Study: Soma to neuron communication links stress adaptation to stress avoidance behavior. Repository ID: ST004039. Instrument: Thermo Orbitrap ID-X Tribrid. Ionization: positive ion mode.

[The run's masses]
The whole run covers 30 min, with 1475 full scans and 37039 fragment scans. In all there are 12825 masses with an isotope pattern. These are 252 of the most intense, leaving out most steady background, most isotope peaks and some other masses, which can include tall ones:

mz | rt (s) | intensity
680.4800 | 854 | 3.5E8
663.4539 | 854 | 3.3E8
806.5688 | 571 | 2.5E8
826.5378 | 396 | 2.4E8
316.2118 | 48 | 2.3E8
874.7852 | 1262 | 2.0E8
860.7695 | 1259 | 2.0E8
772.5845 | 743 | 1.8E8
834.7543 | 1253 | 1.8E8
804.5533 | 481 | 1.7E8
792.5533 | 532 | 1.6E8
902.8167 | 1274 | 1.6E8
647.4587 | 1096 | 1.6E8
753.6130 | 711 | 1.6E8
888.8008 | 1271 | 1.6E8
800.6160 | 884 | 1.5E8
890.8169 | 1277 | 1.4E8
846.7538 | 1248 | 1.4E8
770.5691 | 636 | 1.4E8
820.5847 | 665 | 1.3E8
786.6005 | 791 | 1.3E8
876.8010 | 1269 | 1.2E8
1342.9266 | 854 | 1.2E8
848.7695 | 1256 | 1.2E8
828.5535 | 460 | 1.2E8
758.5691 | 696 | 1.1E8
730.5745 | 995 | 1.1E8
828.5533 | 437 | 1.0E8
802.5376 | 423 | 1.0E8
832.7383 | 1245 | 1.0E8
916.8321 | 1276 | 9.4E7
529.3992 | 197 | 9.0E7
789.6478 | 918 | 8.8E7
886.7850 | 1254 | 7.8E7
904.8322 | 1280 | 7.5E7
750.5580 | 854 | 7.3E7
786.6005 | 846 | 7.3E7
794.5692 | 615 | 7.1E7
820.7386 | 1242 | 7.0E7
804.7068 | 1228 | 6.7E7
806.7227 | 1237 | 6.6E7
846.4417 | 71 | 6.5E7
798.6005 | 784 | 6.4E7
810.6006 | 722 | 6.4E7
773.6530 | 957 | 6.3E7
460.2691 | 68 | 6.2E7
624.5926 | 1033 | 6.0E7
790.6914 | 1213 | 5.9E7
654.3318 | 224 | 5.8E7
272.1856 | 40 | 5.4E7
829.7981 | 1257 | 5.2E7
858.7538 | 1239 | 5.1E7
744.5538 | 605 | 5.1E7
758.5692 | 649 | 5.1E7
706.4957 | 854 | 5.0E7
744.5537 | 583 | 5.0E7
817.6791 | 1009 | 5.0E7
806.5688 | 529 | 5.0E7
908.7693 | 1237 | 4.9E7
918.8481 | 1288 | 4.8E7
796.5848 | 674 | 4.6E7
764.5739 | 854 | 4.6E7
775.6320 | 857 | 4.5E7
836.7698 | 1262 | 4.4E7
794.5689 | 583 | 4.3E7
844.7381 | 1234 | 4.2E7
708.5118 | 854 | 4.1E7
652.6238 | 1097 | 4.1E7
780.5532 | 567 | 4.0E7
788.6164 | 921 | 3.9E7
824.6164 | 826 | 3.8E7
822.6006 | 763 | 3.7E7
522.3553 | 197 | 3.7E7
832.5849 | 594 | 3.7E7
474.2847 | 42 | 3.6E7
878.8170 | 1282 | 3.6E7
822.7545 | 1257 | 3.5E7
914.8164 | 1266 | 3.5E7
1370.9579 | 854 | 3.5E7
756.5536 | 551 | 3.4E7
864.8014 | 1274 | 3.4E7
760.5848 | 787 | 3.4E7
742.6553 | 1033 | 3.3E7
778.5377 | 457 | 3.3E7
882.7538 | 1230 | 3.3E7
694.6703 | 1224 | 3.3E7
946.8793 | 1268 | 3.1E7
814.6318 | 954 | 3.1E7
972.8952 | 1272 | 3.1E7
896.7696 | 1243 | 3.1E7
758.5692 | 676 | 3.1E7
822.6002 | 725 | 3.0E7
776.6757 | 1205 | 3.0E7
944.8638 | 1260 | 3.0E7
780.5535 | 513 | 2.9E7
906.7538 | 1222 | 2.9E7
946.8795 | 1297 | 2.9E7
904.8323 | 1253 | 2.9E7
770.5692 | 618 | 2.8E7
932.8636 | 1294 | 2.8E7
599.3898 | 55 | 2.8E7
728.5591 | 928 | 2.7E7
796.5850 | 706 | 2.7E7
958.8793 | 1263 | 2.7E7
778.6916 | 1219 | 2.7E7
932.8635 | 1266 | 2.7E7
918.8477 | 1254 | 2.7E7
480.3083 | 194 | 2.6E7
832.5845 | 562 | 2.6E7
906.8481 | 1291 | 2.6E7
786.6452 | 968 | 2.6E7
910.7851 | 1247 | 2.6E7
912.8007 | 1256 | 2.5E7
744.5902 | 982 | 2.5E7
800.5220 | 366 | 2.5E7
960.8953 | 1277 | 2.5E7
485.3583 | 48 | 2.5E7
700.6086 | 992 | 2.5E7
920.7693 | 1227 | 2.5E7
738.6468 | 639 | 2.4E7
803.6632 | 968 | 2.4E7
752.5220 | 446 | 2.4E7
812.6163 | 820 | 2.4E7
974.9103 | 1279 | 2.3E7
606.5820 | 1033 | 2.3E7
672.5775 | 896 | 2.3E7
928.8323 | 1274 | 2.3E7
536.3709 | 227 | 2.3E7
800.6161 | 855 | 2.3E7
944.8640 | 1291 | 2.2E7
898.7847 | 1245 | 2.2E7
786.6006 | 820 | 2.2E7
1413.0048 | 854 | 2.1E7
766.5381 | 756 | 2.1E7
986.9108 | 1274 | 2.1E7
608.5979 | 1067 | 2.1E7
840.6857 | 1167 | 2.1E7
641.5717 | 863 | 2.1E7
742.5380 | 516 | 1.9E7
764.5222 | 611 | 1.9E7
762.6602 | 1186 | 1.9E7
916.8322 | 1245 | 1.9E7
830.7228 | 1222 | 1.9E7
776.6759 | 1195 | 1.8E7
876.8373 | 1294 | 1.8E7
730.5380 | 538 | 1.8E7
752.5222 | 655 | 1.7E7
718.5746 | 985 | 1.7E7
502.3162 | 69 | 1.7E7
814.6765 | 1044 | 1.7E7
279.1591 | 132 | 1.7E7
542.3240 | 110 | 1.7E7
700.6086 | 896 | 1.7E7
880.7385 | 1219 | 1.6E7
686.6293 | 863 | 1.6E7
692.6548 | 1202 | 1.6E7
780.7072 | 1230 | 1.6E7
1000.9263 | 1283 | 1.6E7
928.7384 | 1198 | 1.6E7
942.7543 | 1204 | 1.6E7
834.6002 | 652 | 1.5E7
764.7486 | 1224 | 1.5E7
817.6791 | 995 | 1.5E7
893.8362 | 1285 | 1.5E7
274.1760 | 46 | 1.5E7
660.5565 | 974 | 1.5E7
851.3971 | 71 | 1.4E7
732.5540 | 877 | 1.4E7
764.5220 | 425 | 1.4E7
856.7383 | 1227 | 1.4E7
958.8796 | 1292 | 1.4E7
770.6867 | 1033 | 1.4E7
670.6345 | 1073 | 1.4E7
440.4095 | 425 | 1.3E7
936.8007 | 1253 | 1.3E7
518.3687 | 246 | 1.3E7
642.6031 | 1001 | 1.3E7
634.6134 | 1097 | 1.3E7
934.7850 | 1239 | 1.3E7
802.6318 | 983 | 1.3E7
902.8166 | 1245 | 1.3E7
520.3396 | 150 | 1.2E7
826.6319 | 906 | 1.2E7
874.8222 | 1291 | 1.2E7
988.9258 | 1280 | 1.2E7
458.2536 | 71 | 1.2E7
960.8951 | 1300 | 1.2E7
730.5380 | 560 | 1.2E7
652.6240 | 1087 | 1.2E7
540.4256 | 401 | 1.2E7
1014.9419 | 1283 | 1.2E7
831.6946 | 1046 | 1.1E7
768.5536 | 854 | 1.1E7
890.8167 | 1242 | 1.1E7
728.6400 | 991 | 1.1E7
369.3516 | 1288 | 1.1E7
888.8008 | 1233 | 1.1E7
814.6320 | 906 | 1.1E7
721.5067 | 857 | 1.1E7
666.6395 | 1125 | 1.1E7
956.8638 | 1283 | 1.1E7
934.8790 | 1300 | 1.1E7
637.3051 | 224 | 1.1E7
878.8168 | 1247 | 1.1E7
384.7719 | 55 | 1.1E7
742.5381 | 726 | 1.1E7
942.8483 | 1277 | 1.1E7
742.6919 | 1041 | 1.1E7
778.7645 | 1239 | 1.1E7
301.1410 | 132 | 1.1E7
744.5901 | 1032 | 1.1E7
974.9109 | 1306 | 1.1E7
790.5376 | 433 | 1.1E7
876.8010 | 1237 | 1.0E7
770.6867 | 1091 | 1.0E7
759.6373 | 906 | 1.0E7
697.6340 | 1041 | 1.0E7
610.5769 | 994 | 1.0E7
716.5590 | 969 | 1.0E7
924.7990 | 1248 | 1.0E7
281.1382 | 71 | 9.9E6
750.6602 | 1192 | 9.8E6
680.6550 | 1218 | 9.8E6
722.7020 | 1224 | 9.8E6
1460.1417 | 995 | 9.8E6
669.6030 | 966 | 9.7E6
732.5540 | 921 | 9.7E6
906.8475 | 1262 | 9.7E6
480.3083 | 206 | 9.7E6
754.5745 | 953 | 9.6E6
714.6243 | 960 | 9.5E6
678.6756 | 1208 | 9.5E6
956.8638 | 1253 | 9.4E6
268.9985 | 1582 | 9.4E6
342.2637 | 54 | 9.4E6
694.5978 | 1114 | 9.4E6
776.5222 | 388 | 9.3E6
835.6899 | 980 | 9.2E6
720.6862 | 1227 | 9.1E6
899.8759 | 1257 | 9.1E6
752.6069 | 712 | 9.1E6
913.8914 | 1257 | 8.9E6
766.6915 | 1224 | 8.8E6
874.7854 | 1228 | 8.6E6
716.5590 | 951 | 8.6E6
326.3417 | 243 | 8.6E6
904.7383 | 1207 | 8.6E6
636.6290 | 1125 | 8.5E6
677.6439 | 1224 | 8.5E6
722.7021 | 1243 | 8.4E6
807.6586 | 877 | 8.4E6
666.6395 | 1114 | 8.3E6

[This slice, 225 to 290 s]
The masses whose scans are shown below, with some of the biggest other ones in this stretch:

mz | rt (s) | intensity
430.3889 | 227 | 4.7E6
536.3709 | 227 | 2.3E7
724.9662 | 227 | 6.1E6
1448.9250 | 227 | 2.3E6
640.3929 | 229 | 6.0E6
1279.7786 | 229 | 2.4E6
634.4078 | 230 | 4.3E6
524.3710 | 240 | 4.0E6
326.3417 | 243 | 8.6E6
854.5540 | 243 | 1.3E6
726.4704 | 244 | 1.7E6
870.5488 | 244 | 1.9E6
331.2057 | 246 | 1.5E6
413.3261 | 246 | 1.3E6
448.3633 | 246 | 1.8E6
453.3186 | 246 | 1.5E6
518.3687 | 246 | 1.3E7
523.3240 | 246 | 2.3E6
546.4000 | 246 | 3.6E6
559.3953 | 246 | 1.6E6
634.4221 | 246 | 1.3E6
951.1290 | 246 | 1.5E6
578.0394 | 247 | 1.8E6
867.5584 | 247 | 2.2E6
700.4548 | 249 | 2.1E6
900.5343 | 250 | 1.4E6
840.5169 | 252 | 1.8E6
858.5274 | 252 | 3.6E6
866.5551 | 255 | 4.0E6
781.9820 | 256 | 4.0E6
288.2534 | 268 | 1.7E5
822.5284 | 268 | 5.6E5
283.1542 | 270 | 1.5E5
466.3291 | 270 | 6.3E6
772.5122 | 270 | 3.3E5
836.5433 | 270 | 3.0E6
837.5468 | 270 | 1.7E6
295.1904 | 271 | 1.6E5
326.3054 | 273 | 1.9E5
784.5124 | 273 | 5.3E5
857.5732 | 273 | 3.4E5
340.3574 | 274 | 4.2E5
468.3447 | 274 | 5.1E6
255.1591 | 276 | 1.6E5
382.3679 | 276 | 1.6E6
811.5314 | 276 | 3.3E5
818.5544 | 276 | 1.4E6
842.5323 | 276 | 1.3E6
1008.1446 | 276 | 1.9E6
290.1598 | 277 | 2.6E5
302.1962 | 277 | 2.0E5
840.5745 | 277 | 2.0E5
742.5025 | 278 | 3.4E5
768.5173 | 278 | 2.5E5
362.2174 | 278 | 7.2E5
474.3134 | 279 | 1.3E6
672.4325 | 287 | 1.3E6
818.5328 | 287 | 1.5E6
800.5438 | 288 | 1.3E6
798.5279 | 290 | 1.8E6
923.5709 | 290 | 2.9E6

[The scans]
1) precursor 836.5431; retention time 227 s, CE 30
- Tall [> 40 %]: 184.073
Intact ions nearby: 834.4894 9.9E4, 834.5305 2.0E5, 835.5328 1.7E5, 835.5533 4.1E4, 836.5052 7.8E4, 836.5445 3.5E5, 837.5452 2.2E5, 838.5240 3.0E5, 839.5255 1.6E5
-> C46H79NO10P+; most likely C46H78NO10P as [M+H]+. No structure assigned.
Fragment ions:
  m/z 184.073 C5H15NO4P+

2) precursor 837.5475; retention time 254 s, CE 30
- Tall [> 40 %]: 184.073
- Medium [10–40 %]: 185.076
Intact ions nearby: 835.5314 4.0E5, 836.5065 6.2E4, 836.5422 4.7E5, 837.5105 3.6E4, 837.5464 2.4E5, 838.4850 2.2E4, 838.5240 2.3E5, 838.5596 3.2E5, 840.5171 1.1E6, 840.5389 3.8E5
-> Tentatively CCCc1oc(CCCCCCCCC(=O)OCC(COP(=O)([O-])OCC[N+](C)(C)C)OC(=O)CCCC=CCC=CCC=CCC=CCCCCCO)c(C)c1C or a related isomer (C46H78NO10P, [M+H]+). What was isolated is the M+1 isotope of that ion.

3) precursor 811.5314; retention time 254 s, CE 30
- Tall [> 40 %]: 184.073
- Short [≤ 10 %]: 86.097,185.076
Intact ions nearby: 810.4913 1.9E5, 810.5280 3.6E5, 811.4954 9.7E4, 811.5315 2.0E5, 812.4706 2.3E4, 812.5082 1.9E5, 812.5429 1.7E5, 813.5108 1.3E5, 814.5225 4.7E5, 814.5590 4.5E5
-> Tentatively CCCCCC(=O)C=CC=CCCCCCCCC(=O)OCC(COP(=O)(O)OCC[N+](C)(C)C)OC(=O)CCCCCCCCc1oc(CCC)c(C)c1C or a related isomer (C44H76NO10P, [M+H]+). What was isolated is the M+1 isotope of that ion.

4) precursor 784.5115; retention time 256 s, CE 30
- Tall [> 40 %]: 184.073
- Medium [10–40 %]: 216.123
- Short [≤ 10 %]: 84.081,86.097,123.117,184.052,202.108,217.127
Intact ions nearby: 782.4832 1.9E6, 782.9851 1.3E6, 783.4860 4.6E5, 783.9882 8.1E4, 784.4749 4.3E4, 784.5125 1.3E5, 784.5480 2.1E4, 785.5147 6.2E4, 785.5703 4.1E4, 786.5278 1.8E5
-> Likely the lipid PS 36:4 (C42H74NO10P, [M+H]+). The spectrum may be mixed.
Fragment ions:
  m/z 216.123 C10H18NO4+
  m/z 202.108 C9H16NO4+
  m/z 184.073 C5H15NO4P+
  m/z 123.117 C9H15+
  m/z 86.097 C5H12N+
  m/z 84.081 C5H10N+

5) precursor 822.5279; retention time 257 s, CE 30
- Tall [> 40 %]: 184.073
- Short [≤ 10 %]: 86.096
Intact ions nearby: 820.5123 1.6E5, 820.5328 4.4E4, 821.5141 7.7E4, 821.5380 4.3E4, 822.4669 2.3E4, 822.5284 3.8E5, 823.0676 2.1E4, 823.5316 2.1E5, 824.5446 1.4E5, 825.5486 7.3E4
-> Tentative composition C45H77NO10P+.
Fragment ions:
  m/z 184.073 C5H15NO4P+
  m/z 86.096 C5H12N+

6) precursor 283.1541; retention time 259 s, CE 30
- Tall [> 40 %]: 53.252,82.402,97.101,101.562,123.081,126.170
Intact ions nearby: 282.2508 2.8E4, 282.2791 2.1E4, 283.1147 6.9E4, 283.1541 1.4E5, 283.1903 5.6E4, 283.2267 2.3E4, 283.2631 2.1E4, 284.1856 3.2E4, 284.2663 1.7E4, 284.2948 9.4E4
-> Tentative composition C15H23O5+. Another ion of the same compound would help confirm this. Some main peaks are unassigned, so the spectrum may be mixed. The spectrum may be mixed.

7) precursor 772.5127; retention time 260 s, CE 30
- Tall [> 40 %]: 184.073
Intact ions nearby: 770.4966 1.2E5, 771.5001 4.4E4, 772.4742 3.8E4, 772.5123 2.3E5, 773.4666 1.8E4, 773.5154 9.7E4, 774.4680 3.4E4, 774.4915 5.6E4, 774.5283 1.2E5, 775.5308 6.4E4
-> [M+H]+ of PS 35:3, C41H74NO10P.
Fragment ions:
  m/z 184.073 C5H15NO4P+

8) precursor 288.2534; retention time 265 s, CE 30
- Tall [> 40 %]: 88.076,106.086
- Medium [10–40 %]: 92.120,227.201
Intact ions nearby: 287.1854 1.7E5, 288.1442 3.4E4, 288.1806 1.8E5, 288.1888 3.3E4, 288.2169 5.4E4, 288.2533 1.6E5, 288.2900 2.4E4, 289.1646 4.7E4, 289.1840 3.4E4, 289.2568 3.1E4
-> [M+H]+ of C16H33NO3: Lauryl diethanolamide, CCCCCCCCCCCC(=O)N(CCO)CCO, or an isomer much like it.
Chance of each structure for C16H33NO3 [M+H]+:
  Lauryl diethanolamide, CCCCCCCCCCCC(=O)N(CCO)CCO (16%)
  other (84%)
Fragment ions:
  m/z 106.086 C4H12NO2+
  m/z 88.076 C4H10NO+

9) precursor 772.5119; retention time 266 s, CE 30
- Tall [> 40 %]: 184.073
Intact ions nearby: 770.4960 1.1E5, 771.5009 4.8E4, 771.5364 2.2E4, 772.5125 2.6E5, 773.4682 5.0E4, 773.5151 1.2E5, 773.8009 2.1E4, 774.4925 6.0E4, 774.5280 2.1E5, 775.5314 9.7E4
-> C41H75NO10P+; most likely C41H74NO10P as [M+H]+. No structure assigned.
Fragment ions:
  m/z 184.073 C5H15NO4P+

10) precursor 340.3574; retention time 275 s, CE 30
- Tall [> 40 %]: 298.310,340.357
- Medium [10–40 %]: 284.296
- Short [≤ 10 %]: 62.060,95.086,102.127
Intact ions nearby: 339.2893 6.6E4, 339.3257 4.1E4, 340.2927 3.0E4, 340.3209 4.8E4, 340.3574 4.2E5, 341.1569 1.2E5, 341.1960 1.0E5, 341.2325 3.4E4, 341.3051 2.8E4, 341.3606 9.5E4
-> Ion formula C22H46NO+; adduct and structure open.
Chance of each structure for C22H45NO [M+H]+:
  N,N-di(propan-2-yl)hexadecanamide, CCCCCCCCCCCCCCCC(=O)N(C(C)C)C(C)C (8%)
  N-hexylhexadecanamide, CCCCCCCCCCCCCCCC(=O)NCCCCCC (7%)
  other (85%)
Fragment ions:
  m/z 340.357 C22H46NO+ (precursor)
  m/z 298.310 C19H40NO+
  m/z 102.127 C6H16N+
  m/z 95.086 C7H11+
  m/z 62.060 C2H8NO+

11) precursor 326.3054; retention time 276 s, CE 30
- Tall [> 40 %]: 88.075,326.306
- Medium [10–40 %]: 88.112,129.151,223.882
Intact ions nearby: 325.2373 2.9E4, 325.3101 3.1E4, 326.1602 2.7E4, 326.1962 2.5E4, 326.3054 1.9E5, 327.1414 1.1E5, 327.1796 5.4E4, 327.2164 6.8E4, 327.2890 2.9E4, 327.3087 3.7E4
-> Ion formula C20H40NO2+; adduct and structure open.
Fragment ions:
  m/z 326.306 C20H40NO2+ (precursor)
  m/z 88.112 C5H14N+
  m/z 88.075 C4H10NO+

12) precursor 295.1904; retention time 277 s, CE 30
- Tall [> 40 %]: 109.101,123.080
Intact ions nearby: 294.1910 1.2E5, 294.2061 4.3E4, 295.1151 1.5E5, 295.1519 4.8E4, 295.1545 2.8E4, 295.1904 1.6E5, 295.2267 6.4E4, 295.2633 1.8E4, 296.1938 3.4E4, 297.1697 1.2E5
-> Ion formula C17H27O4+; adduct and structure open.
Fragment ions:
  m/z 123.080 C8H11O+
  m/z 109.101 C8H13+

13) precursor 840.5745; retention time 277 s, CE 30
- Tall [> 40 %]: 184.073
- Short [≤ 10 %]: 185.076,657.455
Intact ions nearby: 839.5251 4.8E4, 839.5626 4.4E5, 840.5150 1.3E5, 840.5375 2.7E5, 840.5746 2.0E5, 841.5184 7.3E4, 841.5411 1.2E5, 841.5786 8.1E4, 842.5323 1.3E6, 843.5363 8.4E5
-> Tentative composition C46H83NO10P+. The spectrum may be mixed.
Chance of each structure for C46H83NO10P [M+H]+:
  CCCCCC=CCC1OC1CCCCCCCC(=O)OC(COC(=O)CCCCCCCCCCc1oc(CCC)c(C)c1C)COP(=O)(O)OCC[N+](C)(C)C (4%)
  CCCCCC=CCC1OC1CCCCCCCC(=O)OC(COC(=O)CCCCCCCCc1oc(CCCCC)c(C)c1C)COP(=O)(O)OCC[N+](C)(C)C (4%)
  CCCCCC=CCC1OC1CCCCCCCC(=O)OCC(COP(=O)(O)OCC[N+](C)(C)C)OC(=O)CCCCCCCCCCc1oc(CCC)c(C)c1C (4%)
  CCCCCC1OC1CC=CCCCCCCCC(=O)OCC(COP(=O)(O)OCC[N+](C)(C)C)OC(=O)CCCCCCCCCCc1oc(CCC)c(C)c1C (3%)
  other (85%)
Fragment ions:
  m/z 184.073 C5H15NO4P+

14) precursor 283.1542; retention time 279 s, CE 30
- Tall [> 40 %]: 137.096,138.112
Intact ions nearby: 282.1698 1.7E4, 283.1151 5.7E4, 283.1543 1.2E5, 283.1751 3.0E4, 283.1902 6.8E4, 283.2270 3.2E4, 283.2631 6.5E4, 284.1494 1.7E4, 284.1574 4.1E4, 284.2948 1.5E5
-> Tentative composition C15H23O5+. A better scan would help confirm this. The spectrum may be mixed.
Fragment ions:
  m/z 137.096 C9H13O+

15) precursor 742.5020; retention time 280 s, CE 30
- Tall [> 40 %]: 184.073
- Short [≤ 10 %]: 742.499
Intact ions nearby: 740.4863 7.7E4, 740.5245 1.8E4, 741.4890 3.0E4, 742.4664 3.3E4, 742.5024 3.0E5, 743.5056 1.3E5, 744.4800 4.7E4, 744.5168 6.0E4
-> Tentatively the lipid PS 34:2 (C40H74NO10P, [M+H-H2O]+). Another ion of the same compound would help confirm this.
Fragment ions:
  m/z 742.499 C40H73NO9P+ (precursor)
  m/z 184.073 C5H15NO4P+

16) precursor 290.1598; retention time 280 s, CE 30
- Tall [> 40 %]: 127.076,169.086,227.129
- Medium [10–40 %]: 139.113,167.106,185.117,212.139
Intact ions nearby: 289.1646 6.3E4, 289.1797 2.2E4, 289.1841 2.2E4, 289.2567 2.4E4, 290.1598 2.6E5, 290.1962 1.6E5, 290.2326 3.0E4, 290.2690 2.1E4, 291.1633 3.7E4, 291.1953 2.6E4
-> C13H24NO6+; most likely C13H20O6 as [M+NH4]+. No structure assigned.
Chance of each structure for C13H20O6 [M+NH4]+:
  6,8-dioxotridecanedioic acid, O=C(O)CCCCC(=O)CC(=O)CCCCC(=O)O (5%)
  CCC1CC(=O)OC(C)CC(=O)OC(C)CC(=O)O1 (3%)
  CC(C)(CC(=O)CC(=O)CC(C)(C)C(=O)O)C(=O)O (in silico) (3%)
  other (89%)
Fragment ions:
  m/z 185.117 C10H17O3+
  m/z 169.086 C9H13O3+
  m/z 167.106 C10H15O2+
  m/z 127.076 C7H11O2+

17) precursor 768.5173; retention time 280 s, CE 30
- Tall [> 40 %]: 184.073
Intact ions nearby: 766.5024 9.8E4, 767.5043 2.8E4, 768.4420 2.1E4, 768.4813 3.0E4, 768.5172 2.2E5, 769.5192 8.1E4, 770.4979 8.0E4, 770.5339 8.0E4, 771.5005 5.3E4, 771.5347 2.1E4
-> Likely the lipid PC 34:5;O (C42H74NO9P, [M+H]+).
Fragment ions:
  m/z 184.073 C5H15NO4P+

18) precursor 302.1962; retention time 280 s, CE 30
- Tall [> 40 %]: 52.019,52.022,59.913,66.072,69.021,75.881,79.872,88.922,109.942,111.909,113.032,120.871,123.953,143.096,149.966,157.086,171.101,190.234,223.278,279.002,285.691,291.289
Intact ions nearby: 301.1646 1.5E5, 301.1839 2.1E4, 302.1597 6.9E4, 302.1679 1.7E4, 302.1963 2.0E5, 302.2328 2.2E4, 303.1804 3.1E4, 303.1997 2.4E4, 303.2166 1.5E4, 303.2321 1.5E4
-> Tentative composition C15H28NO5+. Some main peaks are unassigned, so the spectrum may be mixed.

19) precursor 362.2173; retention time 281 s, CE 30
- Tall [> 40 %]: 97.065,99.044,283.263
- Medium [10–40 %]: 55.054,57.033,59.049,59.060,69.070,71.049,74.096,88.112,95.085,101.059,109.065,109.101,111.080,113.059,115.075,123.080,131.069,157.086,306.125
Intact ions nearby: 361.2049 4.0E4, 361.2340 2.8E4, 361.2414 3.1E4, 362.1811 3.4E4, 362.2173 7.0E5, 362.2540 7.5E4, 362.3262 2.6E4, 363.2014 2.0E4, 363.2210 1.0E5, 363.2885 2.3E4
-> Ion formula C17H32NO7+; adduct and structure open. A better scan would help confirm this.
Fragment ions:
  m/z 157.086 C8H13O3+
  m/z 131.069 C6H11O3+
  m/z 123.080 C8H11O+
  m/z 115.075 C6H11O2+
  m/z 113.059 C6H9O2+
  m/z 111.080 C7H11O+
  m/z 109.101 C8H13+
  m/z 109.065 C7H9O+
  m/z 101.059 C5H9O2+
  m/z 99.044 C5H7O2+
  m/z 97.065 C6H9O+
  m/z 95.085 C7H11+
  m/z 71.049 C4H7O+
  m/z 69.070 C5H9+
  m/z 59.049 C3H7O+
  m/z 57.033 C3H5O+
  m/z 55.054 C4H7+

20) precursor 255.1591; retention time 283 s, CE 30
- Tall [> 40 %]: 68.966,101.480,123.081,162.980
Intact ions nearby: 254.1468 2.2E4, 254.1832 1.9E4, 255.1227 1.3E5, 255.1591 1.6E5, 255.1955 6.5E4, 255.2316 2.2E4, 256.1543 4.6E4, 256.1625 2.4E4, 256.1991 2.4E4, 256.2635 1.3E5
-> Tentative composition C14H23O4+. A better scan would help confirm this. Some main peaks are unassigned, so the spectrum may be mixed. The spectrum may be mixed.

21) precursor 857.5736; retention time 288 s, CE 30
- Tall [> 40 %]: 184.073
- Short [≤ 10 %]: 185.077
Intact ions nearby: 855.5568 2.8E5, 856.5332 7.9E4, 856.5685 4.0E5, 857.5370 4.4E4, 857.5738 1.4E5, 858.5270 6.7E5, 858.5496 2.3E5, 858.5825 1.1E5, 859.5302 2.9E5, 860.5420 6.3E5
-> Tentative composition C46H83NO11P+. What was isolated is the M+1 isotope of that ion.

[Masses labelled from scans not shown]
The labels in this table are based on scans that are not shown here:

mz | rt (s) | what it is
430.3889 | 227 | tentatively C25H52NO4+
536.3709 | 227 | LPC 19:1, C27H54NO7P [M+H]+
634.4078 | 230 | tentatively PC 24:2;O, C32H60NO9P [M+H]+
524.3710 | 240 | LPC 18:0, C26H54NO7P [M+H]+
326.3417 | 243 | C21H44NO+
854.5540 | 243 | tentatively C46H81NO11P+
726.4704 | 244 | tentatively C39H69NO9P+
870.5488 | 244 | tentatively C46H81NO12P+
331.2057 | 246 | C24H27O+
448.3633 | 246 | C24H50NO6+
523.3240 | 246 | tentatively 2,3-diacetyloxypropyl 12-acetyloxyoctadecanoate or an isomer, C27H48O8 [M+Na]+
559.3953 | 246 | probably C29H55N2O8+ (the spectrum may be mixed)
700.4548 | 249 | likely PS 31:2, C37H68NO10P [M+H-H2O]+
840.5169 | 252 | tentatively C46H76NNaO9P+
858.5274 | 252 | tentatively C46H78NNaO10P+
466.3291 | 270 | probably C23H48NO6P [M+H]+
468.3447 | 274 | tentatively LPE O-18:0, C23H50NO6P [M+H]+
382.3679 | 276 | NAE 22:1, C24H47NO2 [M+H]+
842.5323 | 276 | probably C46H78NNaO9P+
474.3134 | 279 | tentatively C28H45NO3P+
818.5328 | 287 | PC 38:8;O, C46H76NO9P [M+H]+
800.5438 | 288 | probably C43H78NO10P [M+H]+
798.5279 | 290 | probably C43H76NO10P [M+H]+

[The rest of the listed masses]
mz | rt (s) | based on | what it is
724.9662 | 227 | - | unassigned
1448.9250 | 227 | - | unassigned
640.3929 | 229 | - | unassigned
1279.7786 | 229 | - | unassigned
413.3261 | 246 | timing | probably [M+H-H2O]+ of the molecule that gives 448.3633 (C24H46O6)
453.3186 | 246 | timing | probably [M+Na]+ of the molecule that gives 448.3633 (C24H46O6)
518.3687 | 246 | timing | probably [M+NH4]+ of the molecule that gives 523.3240 (C27H48O8)
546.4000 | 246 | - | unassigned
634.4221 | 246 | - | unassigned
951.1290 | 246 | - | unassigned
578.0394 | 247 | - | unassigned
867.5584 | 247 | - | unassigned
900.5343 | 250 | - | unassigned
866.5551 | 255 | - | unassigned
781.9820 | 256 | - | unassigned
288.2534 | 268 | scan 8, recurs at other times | Lauryl diethanolamide or an isomer, C16H33NO3 [M+H]+, usually a lab contaminant (perhaps background, or a peak's tail)
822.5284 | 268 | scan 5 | tentatively C45H77NO10P+
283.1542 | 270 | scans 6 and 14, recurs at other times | tentatively C15H23O5+ (the spectrum may be mixed) (perhaps background, or a peak's tail)
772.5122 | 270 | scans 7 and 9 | PS 35:3, C41H74NO10P [M+H]+
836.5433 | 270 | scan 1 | probably C46H78NO10P [M+H]+
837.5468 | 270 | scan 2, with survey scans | probably an isotope peak of 836.5433
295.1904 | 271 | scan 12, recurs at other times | C17H27O4+ (perhaps background, or a peak's tail)
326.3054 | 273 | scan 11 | C20H40NO2+
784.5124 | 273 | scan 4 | likely PS 36:4, C42H74NO10P [M+H]+ (the spectrum may be mixed)
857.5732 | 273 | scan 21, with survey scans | probably an isotope peak of 856.5686
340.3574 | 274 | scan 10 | C22H46NO+
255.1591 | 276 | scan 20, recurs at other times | tentatively C14H23O4+ (the spectrum may be mixed) (perhaps background, or a peak's tail)
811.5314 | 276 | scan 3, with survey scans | probably an isotope peak of 810.5278
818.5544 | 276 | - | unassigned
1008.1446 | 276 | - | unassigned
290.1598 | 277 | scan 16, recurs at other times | probably C13H20O6 [M+NH4]+ (perhaps background, or a peak's tail)
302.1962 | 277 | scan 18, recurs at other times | tentatively C15H28NO5+ (the spectrum may be mixed) (perhaps background, or a peak's tail)
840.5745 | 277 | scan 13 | tentatively C46H83NO10P+ (the spectrum may be mixed)
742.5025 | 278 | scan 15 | tentatively PS 34:2, C40H74NO10P [M+H-H2O]+
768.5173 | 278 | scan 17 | likely PC 34:5;O, C42H74NO9P [M+H]+
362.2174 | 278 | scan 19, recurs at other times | probably C17H32NO7+ (perhaps background, or a peak's tail)
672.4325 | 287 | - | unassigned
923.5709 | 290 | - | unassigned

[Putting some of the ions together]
- At 246 s, 2 masses probably come from one molecule, tentatively 2,3-diacetyloxypropyl 12-acetyloxyoctadecanoate or an isomer (C27H48O8): 523.3240 [M+Na]+ and 518.3687 [M+NH4]+.
- At 246 s, 3 masses probably come from one molecule, C24H46O6: 448.3633 [M+NH4]+, 453.3186 [M+Na]+ and 413.3261 [M+H-H2O]+.